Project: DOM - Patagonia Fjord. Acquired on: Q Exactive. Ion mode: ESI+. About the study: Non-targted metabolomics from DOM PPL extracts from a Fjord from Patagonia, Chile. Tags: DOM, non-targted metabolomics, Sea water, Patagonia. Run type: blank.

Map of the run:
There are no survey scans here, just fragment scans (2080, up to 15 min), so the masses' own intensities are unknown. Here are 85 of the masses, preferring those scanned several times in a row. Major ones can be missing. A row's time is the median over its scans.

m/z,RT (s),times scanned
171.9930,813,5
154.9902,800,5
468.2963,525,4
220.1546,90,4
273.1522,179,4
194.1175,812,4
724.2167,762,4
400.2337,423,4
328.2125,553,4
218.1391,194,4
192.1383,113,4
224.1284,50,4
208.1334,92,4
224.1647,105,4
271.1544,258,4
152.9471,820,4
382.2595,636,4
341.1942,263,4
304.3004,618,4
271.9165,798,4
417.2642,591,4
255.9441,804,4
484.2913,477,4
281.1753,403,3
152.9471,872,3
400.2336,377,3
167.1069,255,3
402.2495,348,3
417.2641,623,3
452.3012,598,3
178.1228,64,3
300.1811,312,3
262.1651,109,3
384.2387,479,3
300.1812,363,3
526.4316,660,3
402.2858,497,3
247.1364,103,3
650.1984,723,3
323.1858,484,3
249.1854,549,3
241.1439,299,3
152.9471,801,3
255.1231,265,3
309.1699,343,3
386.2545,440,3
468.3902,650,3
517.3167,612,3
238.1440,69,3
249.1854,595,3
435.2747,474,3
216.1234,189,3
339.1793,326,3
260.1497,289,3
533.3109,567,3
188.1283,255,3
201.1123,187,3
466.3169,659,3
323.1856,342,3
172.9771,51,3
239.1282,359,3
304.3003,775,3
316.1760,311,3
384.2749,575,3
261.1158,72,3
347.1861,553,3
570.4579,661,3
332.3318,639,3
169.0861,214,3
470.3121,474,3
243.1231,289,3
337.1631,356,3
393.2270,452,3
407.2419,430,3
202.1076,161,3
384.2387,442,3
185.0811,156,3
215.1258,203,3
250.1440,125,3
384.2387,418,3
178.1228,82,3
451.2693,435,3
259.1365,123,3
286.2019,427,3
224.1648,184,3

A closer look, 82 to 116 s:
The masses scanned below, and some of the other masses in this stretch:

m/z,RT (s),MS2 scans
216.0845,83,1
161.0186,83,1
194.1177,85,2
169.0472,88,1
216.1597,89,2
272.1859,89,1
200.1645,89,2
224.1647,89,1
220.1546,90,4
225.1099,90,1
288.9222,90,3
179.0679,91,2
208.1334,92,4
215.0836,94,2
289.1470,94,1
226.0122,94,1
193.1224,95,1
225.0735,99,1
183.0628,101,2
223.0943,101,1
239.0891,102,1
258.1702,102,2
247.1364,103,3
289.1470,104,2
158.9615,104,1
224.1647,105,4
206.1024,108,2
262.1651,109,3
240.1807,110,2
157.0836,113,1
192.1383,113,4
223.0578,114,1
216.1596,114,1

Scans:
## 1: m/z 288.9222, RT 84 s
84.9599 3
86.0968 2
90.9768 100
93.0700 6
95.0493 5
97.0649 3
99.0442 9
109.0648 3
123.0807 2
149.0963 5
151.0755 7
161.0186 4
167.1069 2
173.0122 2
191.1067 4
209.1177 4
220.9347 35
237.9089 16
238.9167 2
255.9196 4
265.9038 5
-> Reads as inorganic or metal-containing ion. Confidence 0.80.

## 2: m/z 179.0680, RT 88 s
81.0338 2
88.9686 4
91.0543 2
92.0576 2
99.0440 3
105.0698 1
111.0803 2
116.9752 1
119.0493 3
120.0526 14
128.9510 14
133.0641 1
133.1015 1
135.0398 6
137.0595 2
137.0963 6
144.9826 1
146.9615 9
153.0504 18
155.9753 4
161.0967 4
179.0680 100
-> The ion is C8H12NaO3+. Another ion of the same compound would help confirm this.

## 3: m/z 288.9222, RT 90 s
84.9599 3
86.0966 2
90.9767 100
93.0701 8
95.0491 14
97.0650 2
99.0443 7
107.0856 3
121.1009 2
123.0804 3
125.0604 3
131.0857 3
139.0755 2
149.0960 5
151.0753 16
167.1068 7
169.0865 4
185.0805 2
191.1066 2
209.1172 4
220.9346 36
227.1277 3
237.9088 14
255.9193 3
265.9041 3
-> Reads as inorganic or metal-containing ion. This scan alone may not settle the call. Confidence 0.78.

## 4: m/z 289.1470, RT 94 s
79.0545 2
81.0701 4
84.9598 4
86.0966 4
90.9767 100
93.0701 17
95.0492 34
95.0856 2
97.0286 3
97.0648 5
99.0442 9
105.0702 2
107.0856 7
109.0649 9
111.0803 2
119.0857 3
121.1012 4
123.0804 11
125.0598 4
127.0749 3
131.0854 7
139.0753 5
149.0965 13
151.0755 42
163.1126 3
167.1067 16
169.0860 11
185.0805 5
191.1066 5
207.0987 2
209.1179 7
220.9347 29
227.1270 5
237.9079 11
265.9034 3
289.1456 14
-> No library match. Formula: undetermined. Small ions: 169.0860 C9H13O3+, 167.1067 C10H15O2+, 131.0854 C10H11+, 109.0649 C7H9O+, 107.0856 C8H11+, 99.0442 C5H7O2+, 95.0492 C6H7O+, 93.0701 C7H9+.

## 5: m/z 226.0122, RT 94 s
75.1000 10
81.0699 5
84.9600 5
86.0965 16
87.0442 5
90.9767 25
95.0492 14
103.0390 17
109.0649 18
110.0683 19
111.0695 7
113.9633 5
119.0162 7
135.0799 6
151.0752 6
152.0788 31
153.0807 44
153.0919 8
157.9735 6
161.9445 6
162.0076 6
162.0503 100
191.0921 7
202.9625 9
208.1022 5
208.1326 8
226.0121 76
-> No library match. Formula: undetermined. Small ions: 103.0390 C4H7O3+.

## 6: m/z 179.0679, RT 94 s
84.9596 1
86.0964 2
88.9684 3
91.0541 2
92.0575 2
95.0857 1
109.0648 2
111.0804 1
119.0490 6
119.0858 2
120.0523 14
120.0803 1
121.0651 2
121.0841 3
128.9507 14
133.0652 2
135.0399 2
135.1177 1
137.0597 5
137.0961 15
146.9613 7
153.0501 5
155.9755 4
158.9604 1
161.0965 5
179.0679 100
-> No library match. Formula: undetermined. Small ions: 137.0597 C8H9O2+, 111.0804 C7H11O+, 109.0648 C7H9O+, 95.0857 C7H11+.

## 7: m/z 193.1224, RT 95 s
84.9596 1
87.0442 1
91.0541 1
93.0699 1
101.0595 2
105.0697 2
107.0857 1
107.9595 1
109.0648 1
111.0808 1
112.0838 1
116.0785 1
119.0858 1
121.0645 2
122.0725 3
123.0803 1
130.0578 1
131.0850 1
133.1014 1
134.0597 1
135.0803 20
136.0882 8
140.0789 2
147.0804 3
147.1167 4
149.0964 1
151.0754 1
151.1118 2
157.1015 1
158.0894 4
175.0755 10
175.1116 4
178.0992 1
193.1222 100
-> The ion is C12H17O2+. Confidence 0.99.
Fragment ions:
91.0541: C7H7+
93.0699: C7H9+
101.0595: C5H9O2+
105.0697: C8H9+
109.0648: C7H9O+
119.0858: C9H11+
121.0645: C8H9O+
122.0725: C8H10O+•
136.0882: C9H12O+•
147.0804: C10H11O+
147.1167: C11H15+
151.1118: C10H15O+
175.1116: C12H15O+
193.1222: C12H17O2+ precursor

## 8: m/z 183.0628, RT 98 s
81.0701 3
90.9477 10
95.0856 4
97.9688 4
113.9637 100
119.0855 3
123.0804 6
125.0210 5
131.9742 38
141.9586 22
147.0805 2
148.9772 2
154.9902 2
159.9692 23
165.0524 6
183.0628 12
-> Tentative composition C7H12NaO4+. Much of the strong signal is not assigned to this ion.

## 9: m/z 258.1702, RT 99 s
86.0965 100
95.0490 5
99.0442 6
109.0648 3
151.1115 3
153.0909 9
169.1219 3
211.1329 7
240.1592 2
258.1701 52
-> Tentative composition C13H24NO4+. Confidence 0.86.
Fragment ions:
86.0965: C5H12N+
95.0490: C6H7O+
99.0442: C5H7O2+
153.0909: C9H13O2+
211.1329: C12H19O3+
258.1701: C13H24NO4+ precursor

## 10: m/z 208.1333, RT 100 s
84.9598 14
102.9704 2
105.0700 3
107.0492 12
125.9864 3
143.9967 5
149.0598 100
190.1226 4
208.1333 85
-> The ion is C12H18NO2+. Confidence 1.00.
Fragment ions:
107.0492: C7H7O+
149.0598: C9H9O2+
208.1333: C12H18NO2+ precursor

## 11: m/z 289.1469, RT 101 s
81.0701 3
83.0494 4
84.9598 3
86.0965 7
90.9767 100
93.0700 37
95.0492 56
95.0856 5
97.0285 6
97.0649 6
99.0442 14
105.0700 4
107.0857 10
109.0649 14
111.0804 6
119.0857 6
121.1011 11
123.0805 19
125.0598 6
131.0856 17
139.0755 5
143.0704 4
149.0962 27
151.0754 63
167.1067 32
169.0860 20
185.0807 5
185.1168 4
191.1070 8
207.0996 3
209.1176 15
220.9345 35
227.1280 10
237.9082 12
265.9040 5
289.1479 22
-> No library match. Formula: undetermined. Small ions: 169.0860 C9H13O3+, 167.1067 C10H15O2+, 139.0755 C8H11O2+, 131.0856 C10H11+, 125.0598 C7H9O2+, 119.0857 C9H11+, 111.0804 C7H11O+, 109.0649 C7H9O+, 107.0857 C8H11+, 99.0442 C5H7O2+, 97.0649 C6H9O+, 97.0285 C5H5O2+, 95.0856 C7H11+, 95.0492 C6H7O+, 93.0700 C7H9+, 86.0965 C5H12N+.

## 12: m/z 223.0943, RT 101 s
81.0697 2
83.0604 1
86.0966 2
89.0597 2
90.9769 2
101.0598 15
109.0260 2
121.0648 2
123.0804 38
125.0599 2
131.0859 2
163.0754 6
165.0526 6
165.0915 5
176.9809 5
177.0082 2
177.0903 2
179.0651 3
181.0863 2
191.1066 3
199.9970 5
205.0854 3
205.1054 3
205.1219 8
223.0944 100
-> Tentative composition C10H16NaO4+. Another ion of the same compound would help confirm this. Confidence 0.60.
Fragment ions:
81.0697: C6H9+
89.0597: C4H9O2+
101.0598: C5H9O2+
109.0260: C4H6NaO2+
121.0648: C8H9O+
125.0599: C7H9O2+
131.0859: C10H11+
163.0754: C10H11O2+
165.0526: C7H10NaO3+
181.0863: C10H13O3+
223.0944: C10H16NaO4+ precursor

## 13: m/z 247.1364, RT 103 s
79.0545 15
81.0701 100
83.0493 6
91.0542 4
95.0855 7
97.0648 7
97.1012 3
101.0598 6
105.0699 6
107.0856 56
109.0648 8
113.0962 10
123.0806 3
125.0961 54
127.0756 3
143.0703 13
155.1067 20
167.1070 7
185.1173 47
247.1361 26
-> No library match. Tentative formulas, best first: C12H23O3S+, score 0.82. Assuming C12H23O3S+: peaks explained: 185.1173 C10H17O3+, 167.1070 C10H15O2+, 155.1067 C9H15O2+, 143.0703 C7H11O3+, 113.0962 C7H13O+, 109.0648 C7H9O+, 107.0856 C8H11+, 105.0699 C8H9+, 101.0598 C5H9O2+, 97.0648 C6H9O+, 95.0855 C7H11+, 91.0542 C7H7+, 83.0493 C5H7O+, 81.0701 C6H9+, 79.0545 C6H7+.

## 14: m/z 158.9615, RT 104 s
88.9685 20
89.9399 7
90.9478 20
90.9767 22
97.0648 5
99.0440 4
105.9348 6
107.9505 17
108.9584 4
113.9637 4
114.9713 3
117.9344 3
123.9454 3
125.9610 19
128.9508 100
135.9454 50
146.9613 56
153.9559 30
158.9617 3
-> Reads as salt cluster ion. Confidence 0.80.

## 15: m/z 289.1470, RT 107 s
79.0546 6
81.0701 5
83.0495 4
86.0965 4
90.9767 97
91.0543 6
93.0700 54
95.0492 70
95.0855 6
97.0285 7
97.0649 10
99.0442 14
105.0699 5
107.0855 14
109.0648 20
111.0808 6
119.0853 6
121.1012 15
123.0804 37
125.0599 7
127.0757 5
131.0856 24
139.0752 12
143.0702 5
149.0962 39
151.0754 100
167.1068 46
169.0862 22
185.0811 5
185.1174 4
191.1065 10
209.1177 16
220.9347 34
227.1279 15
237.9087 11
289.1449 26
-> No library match. Formula: undetermined. Small ions: 169.0862 C9H13O3+, 167.1068 C10H15O2+, 143.0702 C7H11O3+, 131.0856 C10H11+, 125.0599 C7H9O2+, 119.0853 C9H11+, 111.0808 C7H11O+, 109.0648 C7H9O+, 107.0855 C8H11+, 99.0442 C5H7O2+, 97.0649 C6H9O+, 97.0285 C5H5O2+, 95.0855 C7H11+, 95.0492 C6H7O+, 93.0700 C7H9+, 91.0543 C7H7+, 81.0701 C6H9+, 79.0546 C6H7+.

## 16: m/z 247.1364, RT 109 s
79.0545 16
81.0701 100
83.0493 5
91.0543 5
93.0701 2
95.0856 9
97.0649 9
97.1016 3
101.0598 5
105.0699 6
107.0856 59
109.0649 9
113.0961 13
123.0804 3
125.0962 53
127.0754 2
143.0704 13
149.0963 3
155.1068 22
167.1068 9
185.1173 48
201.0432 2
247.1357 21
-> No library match. Tentative formulas, best first: C12H23O3S+, score 0.82. Top candidate: [M+H]+ of C12H22O3S. Assuming C12H23O3S+: peaks explained: 185.1173 C10H17O3+, 167.1068 C10H15O2+, 155.1068 C9H15O2+, 143.0704 C7H11O3+, 113.0961 C7H13O+, 109.0649 C7H9O+, 107.0856 C8H11+, 105.0699 C8H9+, 101.0598 C5H9O2+, 97.0649 C6H9O+, 95.0856 C7H11+, 91.0543 C7H7+, 83.0493 C5H7O+, 81.0701 C6H9+, 79.0545 C6H7+.

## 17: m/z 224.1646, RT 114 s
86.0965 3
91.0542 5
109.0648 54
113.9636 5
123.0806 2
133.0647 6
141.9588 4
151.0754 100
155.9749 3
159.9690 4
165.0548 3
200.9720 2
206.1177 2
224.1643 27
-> The ion is C13H22NO2+. Confidence 1.00.
Fragment ions:
91.0542: C7H7+
109.0648: C7H9O+
151.0754: C9H11O2+
224.1643: C13H22NO2+ precursor

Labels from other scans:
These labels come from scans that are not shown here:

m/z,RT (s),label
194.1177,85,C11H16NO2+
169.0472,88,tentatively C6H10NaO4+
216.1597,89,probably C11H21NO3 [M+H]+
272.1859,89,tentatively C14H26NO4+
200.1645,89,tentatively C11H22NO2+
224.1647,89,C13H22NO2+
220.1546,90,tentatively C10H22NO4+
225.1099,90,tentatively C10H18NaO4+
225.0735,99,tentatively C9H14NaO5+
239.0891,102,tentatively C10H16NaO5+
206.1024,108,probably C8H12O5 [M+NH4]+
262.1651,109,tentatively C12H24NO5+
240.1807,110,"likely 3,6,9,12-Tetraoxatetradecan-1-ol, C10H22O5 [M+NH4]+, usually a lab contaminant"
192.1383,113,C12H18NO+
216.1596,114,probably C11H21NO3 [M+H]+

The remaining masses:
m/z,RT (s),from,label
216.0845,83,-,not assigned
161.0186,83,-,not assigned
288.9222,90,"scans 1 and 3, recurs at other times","probably an inorganic or metal-containing ion (perhaps background, or a peak's tail)"
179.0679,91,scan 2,probably C8H12NaO3+
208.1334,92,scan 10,C12H18NO2+
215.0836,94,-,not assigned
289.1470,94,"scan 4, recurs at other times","not assigned (perhaps background, or a peak's tail)"
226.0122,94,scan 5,not assigned
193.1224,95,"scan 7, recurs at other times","C12H17O2+ (perhaps background, or a peak's tail)"
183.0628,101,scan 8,tentatively C7H12NaO4+ (the spectrum may be mixed)
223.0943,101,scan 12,tentatively C10H16NaO4+
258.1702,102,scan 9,tentatively C13H24NO4+
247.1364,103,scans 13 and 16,not assigned
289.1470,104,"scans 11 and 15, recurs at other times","not assigned (perhaps background, or a peak's tail)"
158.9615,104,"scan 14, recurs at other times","probably a salt cluster ion (perhaps background, or a peak's tail)"
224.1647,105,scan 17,C13H22NO2+
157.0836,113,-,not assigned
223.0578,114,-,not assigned